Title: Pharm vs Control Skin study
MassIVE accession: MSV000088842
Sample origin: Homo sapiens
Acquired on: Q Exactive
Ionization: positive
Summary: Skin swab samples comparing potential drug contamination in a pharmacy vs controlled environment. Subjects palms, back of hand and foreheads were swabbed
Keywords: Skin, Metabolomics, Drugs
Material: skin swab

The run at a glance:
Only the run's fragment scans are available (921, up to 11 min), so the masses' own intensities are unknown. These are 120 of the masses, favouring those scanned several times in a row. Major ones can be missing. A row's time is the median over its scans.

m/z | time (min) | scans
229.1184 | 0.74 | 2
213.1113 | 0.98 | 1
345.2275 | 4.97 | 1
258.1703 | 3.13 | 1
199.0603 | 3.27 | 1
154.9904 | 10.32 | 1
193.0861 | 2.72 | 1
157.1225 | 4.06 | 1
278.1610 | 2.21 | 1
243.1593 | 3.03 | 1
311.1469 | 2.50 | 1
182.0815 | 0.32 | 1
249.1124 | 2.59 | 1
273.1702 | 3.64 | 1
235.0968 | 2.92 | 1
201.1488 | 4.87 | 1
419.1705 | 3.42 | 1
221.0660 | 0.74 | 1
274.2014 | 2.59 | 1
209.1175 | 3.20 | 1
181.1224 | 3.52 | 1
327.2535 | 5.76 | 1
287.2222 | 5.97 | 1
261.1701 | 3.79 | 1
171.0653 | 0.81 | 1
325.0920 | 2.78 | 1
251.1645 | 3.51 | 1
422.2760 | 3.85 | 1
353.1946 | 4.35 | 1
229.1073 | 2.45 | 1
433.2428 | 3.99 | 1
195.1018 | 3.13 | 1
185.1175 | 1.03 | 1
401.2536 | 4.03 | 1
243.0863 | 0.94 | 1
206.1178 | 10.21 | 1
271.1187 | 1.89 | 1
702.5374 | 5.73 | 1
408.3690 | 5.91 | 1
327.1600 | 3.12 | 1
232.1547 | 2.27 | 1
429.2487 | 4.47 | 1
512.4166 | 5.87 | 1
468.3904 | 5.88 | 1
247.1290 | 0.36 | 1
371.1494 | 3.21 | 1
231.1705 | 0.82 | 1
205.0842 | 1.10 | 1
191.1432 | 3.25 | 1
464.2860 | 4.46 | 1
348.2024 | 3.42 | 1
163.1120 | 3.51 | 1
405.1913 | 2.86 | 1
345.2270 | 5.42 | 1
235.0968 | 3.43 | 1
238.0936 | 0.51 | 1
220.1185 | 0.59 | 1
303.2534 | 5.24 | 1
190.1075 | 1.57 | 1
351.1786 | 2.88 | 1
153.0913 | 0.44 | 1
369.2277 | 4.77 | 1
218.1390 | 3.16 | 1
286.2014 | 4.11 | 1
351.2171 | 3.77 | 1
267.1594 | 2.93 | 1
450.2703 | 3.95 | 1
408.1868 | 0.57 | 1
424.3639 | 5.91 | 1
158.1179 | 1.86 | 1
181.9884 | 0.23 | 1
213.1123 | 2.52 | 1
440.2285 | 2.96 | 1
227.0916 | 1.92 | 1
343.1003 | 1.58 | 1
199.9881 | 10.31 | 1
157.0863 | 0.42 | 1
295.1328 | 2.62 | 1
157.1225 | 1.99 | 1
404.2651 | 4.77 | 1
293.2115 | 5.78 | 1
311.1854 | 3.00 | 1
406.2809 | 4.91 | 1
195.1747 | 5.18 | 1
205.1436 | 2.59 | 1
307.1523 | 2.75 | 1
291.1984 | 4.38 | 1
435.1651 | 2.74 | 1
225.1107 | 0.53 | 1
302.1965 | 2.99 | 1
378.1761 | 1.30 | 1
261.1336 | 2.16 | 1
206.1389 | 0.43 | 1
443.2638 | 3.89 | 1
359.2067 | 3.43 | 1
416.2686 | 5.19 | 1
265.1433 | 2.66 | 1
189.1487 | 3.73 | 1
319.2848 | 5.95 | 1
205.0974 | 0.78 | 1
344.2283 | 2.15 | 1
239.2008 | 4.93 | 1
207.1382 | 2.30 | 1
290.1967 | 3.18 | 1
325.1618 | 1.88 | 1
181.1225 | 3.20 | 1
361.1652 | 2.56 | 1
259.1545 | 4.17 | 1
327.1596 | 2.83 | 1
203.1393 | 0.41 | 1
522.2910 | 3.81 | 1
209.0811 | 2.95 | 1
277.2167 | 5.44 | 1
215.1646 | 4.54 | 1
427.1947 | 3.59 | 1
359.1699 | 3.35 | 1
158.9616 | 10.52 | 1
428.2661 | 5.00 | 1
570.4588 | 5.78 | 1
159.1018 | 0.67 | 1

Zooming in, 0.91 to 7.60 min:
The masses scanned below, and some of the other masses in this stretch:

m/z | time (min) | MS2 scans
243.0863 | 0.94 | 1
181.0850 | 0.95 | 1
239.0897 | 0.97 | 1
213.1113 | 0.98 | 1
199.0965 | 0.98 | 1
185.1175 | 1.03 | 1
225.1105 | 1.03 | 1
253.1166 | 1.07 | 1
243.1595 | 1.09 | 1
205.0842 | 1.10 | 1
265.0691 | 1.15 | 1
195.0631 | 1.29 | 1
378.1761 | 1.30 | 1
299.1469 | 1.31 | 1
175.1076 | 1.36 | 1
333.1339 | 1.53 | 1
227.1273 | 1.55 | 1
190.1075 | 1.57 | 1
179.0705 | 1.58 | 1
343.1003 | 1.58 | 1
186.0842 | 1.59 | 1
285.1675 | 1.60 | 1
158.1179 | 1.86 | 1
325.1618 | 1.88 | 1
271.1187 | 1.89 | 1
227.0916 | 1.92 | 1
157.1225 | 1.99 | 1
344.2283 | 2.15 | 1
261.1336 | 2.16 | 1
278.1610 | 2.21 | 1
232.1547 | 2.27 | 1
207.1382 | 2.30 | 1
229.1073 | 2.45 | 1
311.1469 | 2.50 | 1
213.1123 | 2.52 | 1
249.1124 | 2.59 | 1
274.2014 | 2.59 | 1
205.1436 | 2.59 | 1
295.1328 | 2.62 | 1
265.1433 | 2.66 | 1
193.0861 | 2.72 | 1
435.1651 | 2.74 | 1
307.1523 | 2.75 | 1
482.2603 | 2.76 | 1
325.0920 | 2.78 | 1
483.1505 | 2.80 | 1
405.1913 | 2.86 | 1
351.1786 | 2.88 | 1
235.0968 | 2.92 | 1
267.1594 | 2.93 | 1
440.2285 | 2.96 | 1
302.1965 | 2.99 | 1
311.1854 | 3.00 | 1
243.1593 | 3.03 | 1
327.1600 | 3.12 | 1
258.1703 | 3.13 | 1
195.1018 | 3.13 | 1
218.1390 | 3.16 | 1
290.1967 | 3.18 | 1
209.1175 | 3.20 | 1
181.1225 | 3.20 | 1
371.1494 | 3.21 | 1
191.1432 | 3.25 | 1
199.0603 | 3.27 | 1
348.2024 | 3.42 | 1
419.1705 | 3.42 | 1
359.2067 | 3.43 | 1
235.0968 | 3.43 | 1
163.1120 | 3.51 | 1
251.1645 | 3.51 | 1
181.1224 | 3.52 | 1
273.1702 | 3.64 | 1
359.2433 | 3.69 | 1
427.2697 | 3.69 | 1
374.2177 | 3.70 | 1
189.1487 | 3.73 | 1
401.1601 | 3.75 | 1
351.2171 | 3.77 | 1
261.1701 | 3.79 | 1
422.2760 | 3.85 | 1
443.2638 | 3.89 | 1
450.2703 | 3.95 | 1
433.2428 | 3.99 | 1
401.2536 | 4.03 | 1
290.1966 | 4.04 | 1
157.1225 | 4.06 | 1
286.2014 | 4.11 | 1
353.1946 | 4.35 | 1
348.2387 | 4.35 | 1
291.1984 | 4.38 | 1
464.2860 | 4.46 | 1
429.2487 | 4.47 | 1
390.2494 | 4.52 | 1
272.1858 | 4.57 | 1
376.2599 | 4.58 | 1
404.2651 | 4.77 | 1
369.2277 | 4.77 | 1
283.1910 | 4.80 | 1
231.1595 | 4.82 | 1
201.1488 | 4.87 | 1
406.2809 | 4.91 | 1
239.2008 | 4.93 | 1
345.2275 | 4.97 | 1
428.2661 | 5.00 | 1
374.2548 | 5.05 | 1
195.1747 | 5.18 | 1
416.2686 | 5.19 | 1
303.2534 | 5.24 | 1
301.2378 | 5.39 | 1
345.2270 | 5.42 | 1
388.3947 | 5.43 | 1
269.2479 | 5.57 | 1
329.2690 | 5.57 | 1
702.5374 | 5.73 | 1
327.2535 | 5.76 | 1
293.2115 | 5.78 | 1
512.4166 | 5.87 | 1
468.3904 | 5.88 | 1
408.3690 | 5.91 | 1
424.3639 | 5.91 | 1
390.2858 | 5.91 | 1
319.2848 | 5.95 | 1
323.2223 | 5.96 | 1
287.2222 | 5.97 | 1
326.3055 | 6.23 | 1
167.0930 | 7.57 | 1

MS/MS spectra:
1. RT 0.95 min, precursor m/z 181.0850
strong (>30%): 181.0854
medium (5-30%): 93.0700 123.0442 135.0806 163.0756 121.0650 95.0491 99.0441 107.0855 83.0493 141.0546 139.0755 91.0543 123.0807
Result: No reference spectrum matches. No formula scored well. Losses from the precursor: H2O to 163.0756, CH2O2 to 135.0806, C2H4O2 to 121.0650, C2H2O3 to 107.0855. Small ions: 141.0546 C7H9O3+, 135.0806 C9H11O+, 123.0442 C7H7O2+, 121.0650 C8H9O+, 107.0855 C8H11+, 99.0441 C5H7O2+, 95.0491 C6H7O+, 93.0700 C7H9+, 91.0543 C7H7+, 83.0493 C5H7O+. Possible markers: 91.0543 (benzyl or tropylium).

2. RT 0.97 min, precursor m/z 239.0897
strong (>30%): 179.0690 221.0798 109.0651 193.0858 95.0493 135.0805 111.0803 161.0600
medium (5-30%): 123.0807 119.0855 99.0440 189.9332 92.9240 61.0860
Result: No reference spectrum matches. No formula scored well. Losses from the precursor: H2O to 221.0798, C2H4O2 to 179.0690. Small ions: 135.0805 C9H11O+, 119.0855 C9H11+, 111.0803 C7H11O+, 109.0651 C7H9O+, 99.0440 C5H7O2+, 95.0493 C6H7O+.

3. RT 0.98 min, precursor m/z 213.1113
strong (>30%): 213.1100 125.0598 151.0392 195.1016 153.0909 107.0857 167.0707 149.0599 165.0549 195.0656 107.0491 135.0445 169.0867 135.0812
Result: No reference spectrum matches. No formula scored well. Losses from the precursor: H2O to 195.1016, C2H4O2 to 153.0909. Small ions: 169.0867 C9H13O3+, 167.0707 C9H11O3+, 125.0598 C7H9O2+, 107.0857 C8H11+, 107.0491 C7H7O+.

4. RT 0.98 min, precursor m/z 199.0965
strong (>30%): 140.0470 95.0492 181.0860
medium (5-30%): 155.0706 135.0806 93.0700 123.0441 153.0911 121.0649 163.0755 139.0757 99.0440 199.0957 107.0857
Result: C10H15O4+; most likely C10H14O4 as [M+H]+. No structure assigned. This scan alone may not settle the call.
Fragment ions:
- 199.0957 C10H15O4+ precursor
- 181.0860 C10H13O3+ loss of H2O
- 163.0755 C10H11O2+ loss of 2 H2O
- 155.0706 C8H11O3+ loss of C2H4O
- 153.0911 C9H13O2+ loss of CH2O2
- 140.0470 C7H8O3+•
- 139.0757 C8H11O2+ loss of C2H4O2
- 135.0806 C9H11O+ loss of CH2O2 + H2O
- 123.0441 C7H7O2+ loss of C3H8O2
- 121.0649 C8H9O+ loss of C2H6O3
- 107.0857 C8H11+ loss of C2H4O4
- 99.0440 C5H7O2+
- 95.0492 C6H7O+
- 93.0700 C7H9+

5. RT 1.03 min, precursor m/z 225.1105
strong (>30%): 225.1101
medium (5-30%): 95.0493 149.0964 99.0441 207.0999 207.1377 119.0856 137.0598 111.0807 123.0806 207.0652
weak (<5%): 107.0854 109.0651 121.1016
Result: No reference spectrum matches. Tentative formulas, best first: C10H18NaO4+ 0.12. Losses from the precursor: H2O to 207.0999. Small ions: 149.0964 C10H13O+, 119.0856 C9H11+, 111.0807 C7H11O+, 109.0651 C7H9O+, 107.0854 C8H11+, 99.0441 C5H7O2+, 95.0493 C6H7O+.

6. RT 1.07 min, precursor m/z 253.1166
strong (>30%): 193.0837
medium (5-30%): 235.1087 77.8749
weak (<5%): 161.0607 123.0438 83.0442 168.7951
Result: Tentative composition C10H18N2NaO4+. This scan alone may not settle the call.
Fragment ions:
- 193.0837 C9H14NaO3+ loss of CH4N2O
- 161.0607 C10H9O2+
- 123.0438 C7H7O2+

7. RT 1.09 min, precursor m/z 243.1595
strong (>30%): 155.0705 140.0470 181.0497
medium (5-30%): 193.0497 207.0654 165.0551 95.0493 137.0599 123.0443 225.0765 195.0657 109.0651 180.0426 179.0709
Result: Tentative composition C13H23O4+.
Fragment ions:
- 155.0705 C8H11O3+ loss of C5H12O
- 140.0470 C7H8O3+•
- 123.0443 C7H7O2+
- 109.0651 C7H9O+
- 95.0493 C6H7O+

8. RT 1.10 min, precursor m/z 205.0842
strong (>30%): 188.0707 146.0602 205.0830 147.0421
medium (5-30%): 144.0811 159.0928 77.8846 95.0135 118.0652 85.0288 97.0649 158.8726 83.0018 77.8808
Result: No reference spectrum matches. No formula scored well. Small ions: 97.0649 C6H9O+, 85.0288 C4H5O2+.

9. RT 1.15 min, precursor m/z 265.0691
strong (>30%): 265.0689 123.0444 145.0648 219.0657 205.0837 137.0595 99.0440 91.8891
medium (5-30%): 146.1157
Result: C11H14NaO6+; most likely C11H14O6 as [M+Na]+. No structure assigned. Likely class: Organooxygen compounds. This ion alone may not settle the call.
Fragment ions:
- 265.0689 C11H14NaO6+ precursor
- 145.0648 C10H9O+
- 137.0595 C8H9O2+
- 123.0444 C7H7O2+
- 99.0440 C5H7O2+

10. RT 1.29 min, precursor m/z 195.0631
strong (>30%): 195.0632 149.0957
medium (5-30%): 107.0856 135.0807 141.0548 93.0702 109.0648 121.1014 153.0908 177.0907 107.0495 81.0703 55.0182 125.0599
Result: Tentative composition C8H12NaO4+.

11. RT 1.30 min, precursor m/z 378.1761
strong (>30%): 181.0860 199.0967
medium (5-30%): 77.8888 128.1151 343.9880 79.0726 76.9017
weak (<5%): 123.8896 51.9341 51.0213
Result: Tentatively Deoxyloganic acid (Not validated), CC1CCC2C(C(=O)O)=COC(OC3OC(CO)C(O)C(O)C3O)C12 or a related isomer (C16H24O9, [M+NH4]+).
Fragment ions:
- 199.0967 C10H15O4+
- 181.0860 C10H13O3+

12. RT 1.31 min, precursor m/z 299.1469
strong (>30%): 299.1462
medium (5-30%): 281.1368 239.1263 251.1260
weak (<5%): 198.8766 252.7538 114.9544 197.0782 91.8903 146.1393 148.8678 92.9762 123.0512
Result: Tentative composition C13H24NaO6+.
Fragment ions:
- 299.1462 C13H24NaO6+ precursor
- 281.1368 C13H22NaO5+ loss of H2O
- 251.1260 C12H20NaO4+ loss of CH4O2
- 239.1263 C11H20NaO4+ loss of C2H4O2
- 197.0782 C8H14NaO4+

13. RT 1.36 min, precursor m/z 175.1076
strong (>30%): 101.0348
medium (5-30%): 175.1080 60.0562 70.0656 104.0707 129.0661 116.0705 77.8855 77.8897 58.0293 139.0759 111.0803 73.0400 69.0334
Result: Tentative composition C7H15N2O3+.
Fragment ions:
- 175.1080 C7H15N2O3+ precursor
- 129.0661 C5H9N2O2+ loss of C2H6O
- 116.0705 C5H10NO2+ loss of C2H5NO
- 104.0707 C4H10NO2+ loss of C3H5NO
- 101.0348 C3H5N2O2+ loss of C4H10O
- 73.0400 C2H5N2O+
- 70.0656 C4H8N+
- 69.0334 C4H5O+
- 58.0293 C2H4NO+

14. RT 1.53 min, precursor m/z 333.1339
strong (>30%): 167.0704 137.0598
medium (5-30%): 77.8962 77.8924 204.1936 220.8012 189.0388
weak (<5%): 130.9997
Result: Tentative composition C18H21O6+.
Fragment ions:
- 189.0388 C7H9O6+
- 167.0704 C9H11O3+
- 137.0598 C8H9O2+

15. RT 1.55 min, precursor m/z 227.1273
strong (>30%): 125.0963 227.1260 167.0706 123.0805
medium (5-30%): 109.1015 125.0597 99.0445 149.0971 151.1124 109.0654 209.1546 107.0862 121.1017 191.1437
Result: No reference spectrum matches. Tentative formulas, best first: C12H19O4+ 0.60. Top candidate: [M+H]+ of C12H18O4. Assuming C12H19O4+: fragment formulas: 167.0706 C9H11O3+, 151.1124 C10H15O+, 149.0971 C10H13O+, 125.0963 C8H13O+, 125.0597 C7H9O2+, 121.1017 C9H13+, 109.1015 C8H13+, 109.0654 C7H9O+, 107.0862 C8H11+, 99.0445 C5H7O2+.

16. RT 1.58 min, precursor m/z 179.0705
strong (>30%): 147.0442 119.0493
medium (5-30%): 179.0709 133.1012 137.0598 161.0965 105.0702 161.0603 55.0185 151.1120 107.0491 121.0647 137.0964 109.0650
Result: Tentatively Methyl 4-hydroxycinnamate, COC(=O)C=Cc1ccc(O)cc1 or a related isomer (C10H10O3, [M+H]+).
Fragment ions:
- 179.0709 C10H11O3+ precursor
- 161.0603 C10H9O2+ loss of H2O
- 147.0442 C9H7O2+ loss of CH4O
- 137.0598 C8H9O2+ loss of C2H2O
- 121.0647 C8H9O+ loss of C2H2O2
- 119.0493 C8H7O+ loss of C2H4O2
- 109.0650 C7H9O+ loss of C3H2O2
- 107.0491 C7H7O+ loss of C3H4O2
- 105.0702 C8H9+ loss of C2H2O3
- 55.0185 C3H3O+
Structure candidates for C10H10O3 [M+H]+, most likely first:
- 0.39 Methyl 4-hydroxycinnamate, COC(=O)C=Cc1ccc(O)cc1
- 0.07 Coniferyl aldehyde, COc1cc(C=CC=O)ccc1O
- 0.54 other

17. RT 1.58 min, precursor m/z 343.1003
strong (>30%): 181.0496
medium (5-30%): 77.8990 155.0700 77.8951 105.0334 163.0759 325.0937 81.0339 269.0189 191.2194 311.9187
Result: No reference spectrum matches. Tentative formulas, best first: C19H19O4S+ 0.68; C13H20NaO9+ 0.32. Assuming C19H19O4S+: fragments: 181.0496 C9H9O4+, 163.0759 C10H11O2+, 155.0700 C8H11O3+, 105.0334 C7H5O+, 81.0339 C5H5O+.

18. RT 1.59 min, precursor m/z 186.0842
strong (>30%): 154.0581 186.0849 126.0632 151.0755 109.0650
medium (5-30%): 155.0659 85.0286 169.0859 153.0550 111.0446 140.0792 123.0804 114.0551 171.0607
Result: Ion formula C9H13O4+; adduct and structure open. What was isolated is the M+1 isotope of that ion.

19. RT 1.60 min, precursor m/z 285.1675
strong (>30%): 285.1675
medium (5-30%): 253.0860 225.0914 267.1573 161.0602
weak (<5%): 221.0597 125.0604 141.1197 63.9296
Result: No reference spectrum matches. No formula scored well. Losses from the precursor: H2O to 267.1573.

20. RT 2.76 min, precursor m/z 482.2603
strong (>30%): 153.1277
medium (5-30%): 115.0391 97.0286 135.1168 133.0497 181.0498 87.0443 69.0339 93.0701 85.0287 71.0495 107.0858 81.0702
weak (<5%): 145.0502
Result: Level 3: related to the [M+NH4]+ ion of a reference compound, CC(O)C=CC1C(C)CC(OC2OC(COC3OCC(O)(CO)C3O)C(O)C(O)C2O)CC1(C)C, with -C3H6 (-42.0470 Da). That gives C21H36O11 ([M+NH4]+). The scaffold is a hypothesis.
Fragment ions:
- 153.1277 C10H17O+
- 145.0502 C6H9O4+
- 135.1168 C10H15+
- 133.0497 C5H9O4+
- 115.0391 C5H7O3+
- 107.0858 C8H11+
- 97.0286 C5H5O2+
- 93.0701 C7H9+
- 87.0443 C4H7O2+
- 85.0287 C4H5O2+
- 81.0702 C6H9+
- 69.0339 C4H5O+

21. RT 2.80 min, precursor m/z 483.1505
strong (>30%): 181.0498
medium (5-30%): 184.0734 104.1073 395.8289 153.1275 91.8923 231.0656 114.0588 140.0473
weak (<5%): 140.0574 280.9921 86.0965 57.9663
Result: C22H27O12+; most likely C22H26O12 as [M+H]+. No structure assigned.
Fragment ions:
- 231.0656 C13H11O4+
- 181.0498 C9H9O4+
- 153.1275 C10H17O+
Structure candidates for C22H26O12 [M+H]+, most likely first:
- 0.19 4-Hydroxy-2-methoxyphenol 1-O-(6-O-syringoyl)glucoside, COc1cc(O)ccc1OC1OC(COC(=O)c2cc(OC)c(O)c(OC)c2)C(O)C(O)C1O
- 0.09 COc1cc(OC2OC(COC(=O)c3cc(OC)c(O)c(OC)c3)C(O)C(O)C2O)ccc1O
- 0.72 other

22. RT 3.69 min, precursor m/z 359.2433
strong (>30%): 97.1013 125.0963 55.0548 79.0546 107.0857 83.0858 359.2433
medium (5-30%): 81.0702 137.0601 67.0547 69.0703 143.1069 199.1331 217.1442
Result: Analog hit: Dibutyl nonanedioate | CCCCOC(=O)CCCCCCCC(=O)OCCCC | [M+H]+ | delta +58.0055 | +C2H2O2. Likely C19H34O6, observed as [M+H]+. Treat the relationship as a lead only.
Fragment ions:
- 359.2433 C19H35O6+ precursor
- 143.1069 C8H15O2+
- 137.0601 C8H9O2+
- 125.0963 C8H13O+
- 107.0857 C8H11+
- 97.1013 C7H13+
- 83.0858 C6H11+
- 81.0702 C6H9+
- 79.0546 C6H7+
- 69.0703 C5H9+
- 67.0547 C5H7+
- 55.0548 C4H7+

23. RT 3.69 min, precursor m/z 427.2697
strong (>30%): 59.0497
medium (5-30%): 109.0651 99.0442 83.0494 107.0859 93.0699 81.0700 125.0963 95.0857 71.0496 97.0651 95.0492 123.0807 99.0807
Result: Precursor ion composition C23H39O7+; no structure assigned.
Fragment ions:
- 125.0963 C8H13O+
- 109.0651 C7H9O+
- 107.0859 C8H11+
- 99.0807 C6H11O+
- 99.0442 C5H7O2+
- 97.0651 C6H9O+
- 95.0857 C7H11+
- 95.0492 C6H7O+
- 93.0699 C7H9+
- 83.0494 C5H7O+
- 81.0700 C6H9+
- 71.0496 C4H7O+
- 59.0497 C3H7O+

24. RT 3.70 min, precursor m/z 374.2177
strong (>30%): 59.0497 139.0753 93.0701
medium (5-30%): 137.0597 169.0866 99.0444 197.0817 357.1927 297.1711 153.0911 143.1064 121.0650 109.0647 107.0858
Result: C18H32NO7+; most likely C18H28O7 as [M+NH4]+. No structure assigned.
Fragment ions:
- 297.1711 C16H25O5+ loss of C2H7NO2
- 197.0817 C10H13O4+
- 169.0866 C9H13O3+
- 153.0911 C9H13O2+
- 143.1064 C8H15O2+
- 139.0753 C8H11O2+
- 137.0597 C8H9O2+
- 121.0650 C8H9O+
- 109.0647 C7H9O+
- 107.0858 C8H11+
- 99.0444 C5H7O2+
- 93.0701 C7H9+
- 59.0497 C3H7O+

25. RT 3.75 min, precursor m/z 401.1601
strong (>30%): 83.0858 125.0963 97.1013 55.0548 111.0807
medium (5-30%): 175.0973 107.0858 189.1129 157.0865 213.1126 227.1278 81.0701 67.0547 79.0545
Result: Ion C22H25O7+; neutral C22H24O7, RDBE 11; structure open.
Fragment ions:
- 227.1278 C12H19O4+
- 213.1126 C11H17O4+
- 189.1129 C9H17O4+
- 175.0973 C8H15O4+
- 157.0865 C8H13O3+
- 125.0963 C8H13O+
- 111.0807 C7H11O+
- 107.0858 C8H11+
- 97.1013 C7H13+
- 83.0858 C6H11+
- 81.0701 C6H9+
- 79.0545 C6H7+
- 67.0547 C5H7+
- 55.0548 C4H7+

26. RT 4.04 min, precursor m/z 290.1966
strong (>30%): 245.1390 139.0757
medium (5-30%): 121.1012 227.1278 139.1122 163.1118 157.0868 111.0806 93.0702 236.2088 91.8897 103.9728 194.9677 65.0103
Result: C14H28NO5+; most likely C14H24O5 as [M+NH4]+. No structure assigned.
Fragment ions:
- 245.1390 C12H21O5+ loss of C2H7N
- 227.1278 C12H19O4+
- 163.1118 C11H15O+
- 157.0868 C8H13O3+
- 139.1122 C9H15O+
- 139.0757 C8H11O2+
- 121.1012 C9H13+
- 111.0806 C7H11O+
- 93.0702 C7H9+

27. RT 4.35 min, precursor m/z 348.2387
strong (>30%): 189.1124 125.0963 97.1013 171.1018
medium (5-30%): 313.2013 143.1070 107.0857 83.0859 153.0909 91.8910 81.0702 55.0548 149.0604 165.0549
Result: C17H34NO6+; most likely C17H30O6 as [M+NH4]+. No structure assigned. Likely class: Fatty Acyls.
Fragment ions:
- 313.2013 C17H29O5+ loss of H2O + NH3
- 189.1124 C9H17O4+
- 171.1018 C9H15O3+
- 165.0549 C9H9O3+
- 153.0909 C9H13O2+
- 149.0604 C9H9O2+
- 143.1070 C8H15O2+
- 125.0963 C8H13O+
- 107.0857 C8H11+
- 97.1013 C7H13+
- 83.0859 C6H11+
- 81.0702 C6H9+
- 55.0548 C4H7+

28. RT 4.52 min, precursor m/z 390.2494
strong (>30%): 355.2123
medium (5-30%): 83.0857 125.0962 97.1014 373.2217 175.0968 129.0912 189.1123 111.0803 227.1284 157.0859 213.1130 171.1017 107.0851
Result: Tentative composition C19H36NO7+.
Fragment ions:
- 373.2217 C19H33O7+ loss of NH3
- 355.2123 C19H31O6+ loss of H2O + NH3
- 227.1284 C12H19O4+
- 213.1130 C11H17O4+
- 189.1123 C9H17O4+
- 175.0968 C8H15O4+
- 171.1017 C9H15O3+
- 157.0859 C8H13O3+
- 129.0912 C7H13O2+
- 125.0962 C8H13O+
- 111.0803 C7H11O+
- 107.0851 C8H11+
- 97.1014 C7H13+
- 83.0857 C6H11+

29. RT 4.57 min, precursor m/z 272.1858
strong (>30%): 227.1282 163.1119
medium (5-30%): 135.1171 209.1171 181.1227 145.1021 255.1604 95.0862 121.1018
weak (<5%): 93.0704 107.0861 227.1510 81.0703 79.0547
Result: Ion formula C14H26NO4+; adduct and structure open.
Fragment ions:
- 255.1604 C14H23O4+ loss of NH3
- 227.1282 C12H19O4+ loss of C2H7N
- 209.1171 C12H17O3+
- 181.1227 C11H17O2+ loss of C3H9NO2
- 163.1119 C11H15O+
- 145.1021 C11H13+
- 135.1171 C10H15+
- 121.1018 C9H13+
- 95.0862 C7H11+
- 93.0704 C7H9+

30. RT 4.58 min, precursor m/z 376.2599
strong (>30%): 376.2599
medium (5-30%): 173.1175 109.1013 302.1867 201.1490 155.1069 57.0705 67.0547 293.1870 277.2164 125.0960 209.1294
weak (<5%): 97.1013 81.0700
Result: Tentative composition C21H34N3O3+.
Fragment ions:
- 376.2599 C21H34N3O3+ precursor
- 302.1867 C17H24N3O2+ loss of C4H10O
- 293.1870 C16H25N2O3+ loss of C5H9N
- 277.2164 C18H29O2+ loss of C3H5N3O
- 209.1294 C11H17N2O2+
- 201.1490 C11H21O3+
- 173.1175 C9H17O3+
- 155.1069 C9H15O2+
- 125.0960 C8H13O+
- 109.1013 C8H13+
- 97.1013 C7H13+
- 81.0700 C6H9+
- 67.0547 C5H7+
- 57.0705 C4H9+

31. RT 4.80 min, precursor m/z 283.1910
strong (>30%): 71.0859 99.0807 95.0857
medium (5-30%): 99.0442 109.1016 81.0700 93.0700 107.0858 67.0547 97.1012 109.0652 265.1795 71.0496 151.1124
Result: Ion formula C16H27O4+; adduct and structure open.
Fragment ions:
- 265.1795 C16H25O3+ loss of H2O
- 151.1124 C10H15O+
- 109.1016 C8H13+
- 109.0652 C7H9O+
- 107.0858 C8H11+
- 99.0807 C6H11O+
- 99.0442 C5H7O2+
- 97.1012 C7H13+
- 95.0857 C7H11+
- 93.0700 C7H9+
- 81.0700 C6H9+
- 71.0859 C5H11+
- 71.0496 C4H7O+
- 67.0547 C5H7+

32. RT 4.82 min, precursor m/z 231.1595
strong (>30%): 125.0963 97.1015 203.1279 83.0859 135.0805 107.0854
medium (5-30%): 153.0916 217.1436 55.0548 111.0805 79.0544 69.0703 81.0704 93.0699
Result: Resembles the [M+H]+ spectrum of Azelaic acid (O=C(O)CCCCCCCC(=O)O, m/z 189.1121); the precursor differs by +C3H6. Ion C12H23O4+, neutral C12H22O4. The formula is firmer than the structure.
Fragment ions:
- 153.0916 C9H13O2+
- 135.0805 C9H11O+
- 125.0963 C8H13O+
- 111.0805 C7H11O+
- 107.0854 C8H11+
- 97.1015 C7H13+
- 93.0699 C7H9+
- 83.0859 C6H11+
- 81.0704 C6H9+
- 79.0544 C6H7+
- 69.0703 C5H9+
- 55.0548 C4H7+

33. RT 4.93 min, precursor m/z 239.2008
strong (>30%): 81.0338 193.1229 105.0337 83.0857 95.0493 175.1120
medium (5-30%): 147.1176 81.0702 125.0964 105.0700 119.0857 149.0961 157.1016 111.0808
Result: Ion formula C15H27O2+; adduct and structure open.
Fragment ions:
- 125.0964 C8H13O+
- 119.0857 C9H11+
- 111.0808 C7H11O+
- 105.0700 C8H9+
- 95.0493 C6H7O+
- 83.0857 C6H11+
- 81.0702 C6H9+
- 81.0338 C5H5O+

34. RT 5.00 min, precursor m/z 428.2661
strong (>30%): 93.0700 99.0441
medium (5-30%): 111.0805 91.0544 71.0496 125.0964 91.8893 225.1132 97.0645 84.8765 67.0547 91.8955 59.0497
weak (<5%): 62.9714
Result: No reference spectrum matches. Tentative formulas, best first: C22H38NO7+ 0.13. Small ions: 125.0964 C8H13O+, 111.0805 C7H11O+, 99.0441 C5H7O2+, 97.0645 C6H9O+, 93.0700 C7H9+, 91.0544 C7H7+, 71.0496 C4H7O+, 67.0547 C5H7+, 59.0497 C3H7O+.

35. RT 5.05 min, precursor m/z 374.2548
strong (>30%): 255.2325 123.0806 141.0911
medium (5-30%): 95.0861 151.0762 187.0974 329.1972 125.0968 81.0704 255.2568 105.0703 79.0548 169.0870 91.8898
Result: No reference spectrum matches. Tentative formulas, best first: C19H36NO6+ 0.43. Losses from the precursor: C2H7N to 329.1972. Small ions: 141.0911 C8H13O2+, 125.0968 C8H13O+, 105.0703 C8H9+, 95.0861 C7H11+, 81.0704 C6H9+, 79.0548 C6H7+.

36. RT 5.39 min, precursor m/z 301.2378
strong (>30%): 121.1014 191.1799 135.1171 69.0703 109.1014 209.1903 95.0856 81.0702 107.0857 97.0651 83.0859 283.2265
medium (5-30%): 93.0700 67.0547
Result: Tentatively the lipid MG 14:1 (C17H32O4, [M+H]+).
Fragment ions:
- 283.2265 C17H31O3+ loss of H2O
- 209.1903 C14H25O+ loss of C3H8O3
- 191.1799 C14H23+
- 135.1171 C10H15+
- 121.1014 C9H13+
- 109.1014 C8H13+
- 107.0857 C8H11+
- 97.0651 C6H9O+
- 95.0856 C7H11+
- 93.0700 C7H9+
- 83.0859 C6H11+
- 81.0702 C6H9+
- 69.0703 C5H9+
- 67.0547 C5H7+

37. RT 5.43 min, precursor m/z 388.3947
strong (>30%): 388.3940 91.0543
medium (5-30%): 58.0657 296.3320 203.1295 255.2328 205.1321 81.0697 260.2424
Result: N-Benzyldimethylstearyl ammonium, CCCCCCCCCCCCCCCCCC[N+](C)(C)Cc1ccccc1 or a close isomer (C27H50N, [M]+). Likely class: Benzene and substituted derivatives.
Fragment ions:
- 388.3940 C27H50N+ precursor
- 296.3320 C20H42N+ loss of C7H8
- 91.0543 C7H7+
- 81.0697 C6H9+
- 58.0657 C3H8N+
Structure candidates for C27H50N [M]+, most likely first:
- 0.47 N-Benzyldimethylstearyl ammonium, CCCCCCCCCCCCCCCCCC[N+](C)(C)Cc1ccccc1
- 0.53 other

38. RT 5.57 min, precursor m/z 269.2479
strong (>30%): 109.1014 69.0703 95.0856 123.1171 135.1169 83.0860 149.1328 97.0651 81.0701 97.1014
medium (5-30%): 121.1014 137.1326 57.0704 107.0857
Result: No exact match. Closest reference: FA 18:1 ([M+H]+ 283.2632), shifted by -14.0157 (-CH2). So [M+H]+ of C17H32O2. Likely change: one CH2 fewer (demethylated form or lower homolog). The formula is firmer than the structure.
Fragment ions:
- 137.1326 C10H17+
- 135.1169 C10H15+
- 123.1171 C9H15+
- 121.1014 C9H13+
- 109.1014 C8H13+
- 107.0857 C8H11+
- 97.1014 C7H13+
- 97.0651 C6H9O+
- 95.0856 C7H11+
- 83.0860 C6H11+
- 81.0701 C6H9+
- 69.0703 C5H9+
- 57.0704 C4H9+

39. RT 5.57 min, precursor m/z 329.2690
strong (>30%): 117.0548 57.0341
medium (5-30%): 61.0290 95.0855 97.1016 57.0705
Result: C19H37O4+; most likely C19H36O4 as [M+H]+. No structure assigned.
Fragment ions:
- 117.0548 C5H9O3+
- 97.1016 C7H13+
- 95.0855 C7H11+
- 61.0290 C2H5O2+
- 57.0705 C4H9+
- 57.0341 C3H5O+

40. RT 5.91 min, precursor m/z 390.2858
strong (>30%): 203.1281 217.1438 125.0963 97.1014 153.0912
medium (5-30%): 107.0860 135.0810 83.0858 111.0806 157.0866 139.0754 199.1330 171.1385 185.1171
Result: C20H40NO6+; most likely C20H36O6 as [M+NH4]+. No structure assigned. Likely class: Fatty Acyls.
Fragment ions:
- 217.1438 C11H21O4+
- 203.1281 C10H19O4+
- 199.1330 C11H19O3+
- 185.1171 C10H17O3+
- 171.1385 C10H19O2+
- 157.0866 C8H13O3+
- 153.0912 C9H13O2+
- 139.0754 C8H11O2+
- 135.0810 C9H11O+
- 125.0963 C8H13O+
- 111.0806 C7H11O+
- 107.0860 C8H11+
- 97.1014 C7H13+
- 83.0858 C6H11+

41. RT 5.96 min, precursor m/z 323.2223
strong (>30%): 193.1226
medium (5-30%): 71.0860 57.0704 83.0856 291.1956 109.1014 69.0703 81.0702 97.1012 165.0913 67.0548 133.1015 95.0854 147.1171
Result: Tentative composition C19H31O4+.
Fragment ions:
- 291.1956 C18H27O3+ loss of CH4O
- 193.1226 C12H17O2+
- 165.0913 C10H13O2+
- 147.1171 C11H15+
- 133.1015 C10H13+
- 109.1014 C8H13+
- 97.1012 C7H13+
- 95.0854 C7H11+
- 83.0856 C6H11+
- 81.0702 C6H9+
- 71.0860 C5H11+
- 69.0703 C5H9+
- 67.0548 C5H7+
- 57.0704 C4H9+

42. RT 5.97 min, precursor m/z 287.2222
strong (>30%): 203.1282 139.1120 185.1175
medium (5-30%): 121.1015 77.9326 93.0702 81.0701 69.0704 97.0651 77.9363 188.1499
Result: C16H31O4+; most likely C16H30O4 as [M+H]+. No structure assigned. Likely class: Fatty Acyls.
Fragment ions:
- 203.1282 C10H19O4+ loss of C6H12
- 185.1175 C10H17O3+
- 139.1120 C9H15O+
- 121.1015 C9H13+
- 97.0651 C6H9O+
- 93.0702 C7H9+
- 81.0701 C6H9+
- 69.0704 C5H9+

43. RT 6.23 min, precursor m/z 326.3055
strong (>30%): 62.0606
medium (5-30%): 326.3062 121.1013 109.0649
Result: Probably NAE 18:1, C20H39NO2, as [M+H]+.
Fragment ions:
- 326.3062 C20H40NO2+ precursor
- 121.1013 C9H13+
- 109.0649 C7H9O+
- 62.0606 C2H8NO+

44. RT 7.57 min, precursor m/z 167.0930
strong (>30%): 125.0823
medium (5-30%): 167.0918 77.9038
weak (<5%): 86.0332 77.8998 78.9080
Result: C7H11N4O+; most likely C7H10N4O as [M+H]+. No structure assigned.
Fragment ions:
- 167.0918 C7H11N4O+ precursor
- 125.0823 C5H9N4+ loss of C2H2O

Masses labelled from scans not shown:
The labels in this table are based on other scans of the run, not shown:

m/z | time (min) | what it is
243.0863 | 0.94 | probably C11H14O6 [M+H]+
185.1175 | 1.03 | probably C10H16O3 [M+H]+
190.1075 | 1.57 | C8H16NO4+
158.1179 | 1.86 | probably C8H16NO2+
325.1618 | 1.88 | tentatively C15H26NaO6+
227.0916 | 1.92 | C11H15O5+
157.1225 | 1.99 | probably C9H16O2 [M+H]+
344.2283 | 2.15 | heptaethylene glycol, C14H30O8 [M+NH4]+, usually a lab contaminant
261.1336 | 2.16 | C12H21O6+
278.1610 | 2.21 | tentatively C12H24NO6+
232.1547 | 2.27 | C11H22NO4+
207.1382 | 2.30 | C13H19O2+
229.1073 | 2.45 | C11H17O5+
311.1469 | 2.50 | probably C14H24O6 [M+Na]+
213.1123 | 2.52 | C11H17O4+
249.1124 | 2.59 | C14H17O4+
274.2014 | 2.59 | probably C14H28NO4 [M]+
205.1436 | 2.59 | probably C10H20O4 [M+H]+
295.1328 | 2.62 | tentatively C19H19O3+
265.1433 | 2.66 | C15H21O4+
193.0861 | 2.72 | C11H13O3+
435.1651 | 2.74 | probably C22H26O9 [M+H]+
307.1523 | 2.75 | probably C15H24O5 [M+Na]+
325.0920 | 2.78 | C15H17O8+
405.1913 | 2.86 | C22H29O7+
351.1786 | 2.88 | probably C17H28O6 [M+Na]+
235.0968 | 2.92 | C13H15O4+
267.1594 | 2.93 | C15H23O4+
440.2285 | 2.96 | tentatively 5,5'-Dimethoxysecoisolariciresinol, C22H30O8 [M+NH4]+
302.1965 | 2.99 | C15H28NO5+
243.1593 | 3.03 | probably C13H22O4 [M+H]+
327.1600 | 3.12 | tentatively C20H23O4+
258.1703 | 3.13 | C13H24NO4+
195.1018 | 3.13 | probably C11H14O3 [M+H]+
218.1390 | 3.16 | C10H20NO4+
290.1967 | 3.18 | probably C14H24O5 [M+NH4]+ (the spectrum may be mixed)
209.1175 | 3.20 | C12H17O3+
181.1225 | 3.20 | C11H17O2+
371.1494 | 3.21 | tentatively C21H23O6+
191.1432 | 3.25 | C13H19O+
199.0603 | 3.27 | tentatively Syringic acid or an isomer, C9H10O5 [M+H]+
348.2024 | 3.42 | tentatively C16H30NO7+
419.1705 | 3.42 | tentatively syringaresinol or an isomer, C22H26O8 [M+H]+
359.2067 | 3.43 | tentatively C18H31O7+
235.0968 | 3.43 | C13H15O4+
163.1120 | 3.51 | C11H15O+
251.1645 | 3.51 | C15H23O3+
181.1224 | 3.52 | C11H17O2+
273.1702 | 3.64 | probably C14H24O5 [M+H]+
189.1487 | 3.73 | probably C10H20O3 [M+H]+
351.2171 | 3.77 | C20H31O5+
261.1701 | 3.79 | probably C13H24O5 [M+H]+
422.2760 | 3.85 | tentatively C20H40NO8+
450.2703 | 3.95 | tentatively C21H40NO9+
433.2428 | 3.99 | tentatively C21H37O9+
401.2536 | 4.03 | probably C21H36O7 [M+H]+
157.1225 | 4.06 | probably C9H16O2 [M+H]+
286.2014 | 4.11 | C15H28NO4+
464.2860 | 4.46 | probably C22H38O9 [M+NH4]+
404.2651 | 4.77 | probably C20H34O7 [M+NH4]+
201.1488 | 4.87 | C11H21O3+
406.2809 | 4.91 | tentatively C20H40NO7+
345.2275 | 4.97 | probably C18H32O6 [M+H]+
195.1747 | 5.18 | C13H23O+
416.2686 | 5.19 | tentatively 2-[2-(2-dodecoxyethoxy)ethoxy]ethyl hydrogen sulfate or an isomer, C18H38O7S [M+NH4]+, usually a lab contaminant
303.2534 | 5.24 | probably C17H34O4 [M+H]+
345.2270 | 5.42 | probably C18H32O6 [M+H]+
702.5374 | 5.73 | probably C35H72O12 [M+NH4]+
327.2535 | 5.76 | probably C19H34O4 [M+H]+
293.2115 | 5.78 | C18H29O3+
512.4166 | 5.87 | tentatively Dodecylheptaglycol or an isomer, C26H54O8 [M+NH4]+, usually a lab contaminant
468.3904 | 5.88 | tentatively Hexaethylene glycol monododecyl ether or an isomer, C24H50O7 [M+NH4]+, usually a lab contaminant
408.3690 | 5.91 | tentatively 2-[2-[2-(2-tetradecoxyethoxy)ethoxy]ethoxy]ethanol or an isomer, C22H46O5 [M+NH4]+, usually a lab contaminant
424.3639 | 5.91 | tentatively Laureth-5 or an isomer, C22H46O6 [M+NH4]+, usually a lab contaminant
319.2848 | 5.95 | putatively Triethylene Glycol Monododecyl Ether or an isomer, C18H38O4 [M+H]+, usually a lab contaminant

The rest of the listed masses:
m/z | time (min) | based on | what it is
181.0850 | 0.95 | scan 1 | unlabelled
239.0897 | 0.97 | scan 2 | unlabelled
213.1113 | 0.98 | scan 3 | unlabelled
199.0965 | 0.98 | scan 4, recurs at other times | probably C10H14O4 [M+H]+ (perhaps background, or a peak's tail)
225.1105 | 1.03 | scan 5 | unlabelled
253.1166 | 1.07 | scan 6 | tentatively C10H18N2NaO4+
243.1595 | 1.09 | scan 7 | tentatively C13H23O4+
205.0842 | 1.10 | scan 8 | unlabelled
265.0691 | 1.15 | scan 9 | probably C11H14O6 [M+Na]+
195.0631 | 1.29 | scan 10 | tentatively C8H12NaO4+
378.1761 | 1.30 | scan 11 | tentatively Deoxyloganic acid (Not validated) or an isomer, C16H24O9 [M+NH4]+
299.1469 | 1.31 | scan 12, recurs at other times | tentatively C13H24NaO6+ (perhaps background, or a peak's tail)
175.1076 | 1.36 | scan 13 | tentatively C7H15N2O3+
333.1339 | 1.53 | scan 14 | tentatively C18H21O6+
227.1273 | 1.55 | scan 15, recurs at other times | unlabelled (perhaps background, or a peak's tail)
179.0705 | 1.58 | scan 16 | tentatively Methyl 4-hydroxycinnamate or an isomer, C10H10O3 [M+H]+
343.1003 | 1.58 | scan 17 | unlabelled
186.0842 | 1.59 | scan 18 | perhaps an isotope peak of C9H13O4+
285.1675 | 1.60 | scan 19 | unlabelled
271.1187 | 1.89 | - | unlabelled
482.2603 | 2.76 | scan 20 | probably C21H36O11 [M+NH4]+
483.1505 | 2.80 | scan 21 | probably C22H26O12 [M+H]+
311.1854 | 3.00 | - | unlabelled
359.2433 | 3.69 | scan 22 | probably C19H34O6 [M+H]+
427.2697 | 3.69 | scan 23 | C23H39O7+
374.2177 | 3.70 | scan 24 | probably C18H28O7 [M+NH4]+
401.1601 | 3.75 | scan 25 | C22H25O7+
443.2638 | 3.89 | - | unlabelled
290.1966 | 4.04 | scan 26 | probably C14H24O5 [M+NH4]+
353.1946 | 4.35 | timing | probably [M+Na]+ of the molecule that gives 348.2387 (C17H30O6)
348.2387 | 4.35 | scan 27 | probably C17H30O6 [M+NH4]+
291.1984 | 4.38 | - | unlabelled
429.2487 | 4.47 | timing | probably [M+H-H2O]+ of the molecule that gives 464.2860 (C22H38O9)
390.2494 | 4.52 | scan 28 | tentatively C19H36NO7+
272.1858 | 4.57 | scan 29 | C14H26NO4+
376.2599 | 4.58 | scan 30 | tentatively C21H34N3O3+
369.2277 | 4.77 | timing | probably [M+H-H2O]+ of the molecule that gives 404.2651 (C20H34O7)
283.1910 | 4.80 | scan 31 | C16H27O4+
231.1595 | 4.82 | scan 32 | probably C12H22O4 [M+H]+
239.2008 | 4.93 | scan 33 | C15H27O2+
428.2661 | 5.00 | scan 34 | unlabelled
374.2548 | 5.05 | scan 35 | unlabelled
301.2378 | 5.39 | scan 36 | tentatively MG 14:1, C17H32O4 [M+H]+
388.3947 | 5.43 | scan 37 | N-Benzyldimethylstearyl ammonium or an isomer, C27H50N [M]+, usually a lab contaminant
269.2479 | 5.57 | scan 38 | probably C17H32O2 [M+H]+
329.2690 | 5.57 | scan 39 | probably C19H36O4 [M+H]+
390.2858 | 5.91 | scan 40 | probably C20H36O6 [M+NH4]+
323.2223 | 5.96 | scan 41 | tentatively C19H31O4+
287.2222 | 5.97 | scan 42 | probably C16H30O4 [M+H]+
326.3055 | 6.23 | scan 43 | likely NAE 18:1, C20H39NO2 [M+H]+
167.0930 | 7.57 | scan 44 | probably C7H10N4O [M+H]+

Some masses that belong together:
- At 4.35 min, 2 masses probably come from one molecule, C17H30O6: 348.2387 [M+NH4]+ and 353.1946 [M+Na]+.
- At 4.46 min, 2 masses probably come from one molecule, C22H38O9: 464.2860 [M+NH4]+ and 429.2487 [M+H-H2O]+.
- At 4.77 min, 2 masses probably come from one molecule, C20H34O7: 404.2651 [M+NH4]+ and 369.2277 [M+H-H2O]+.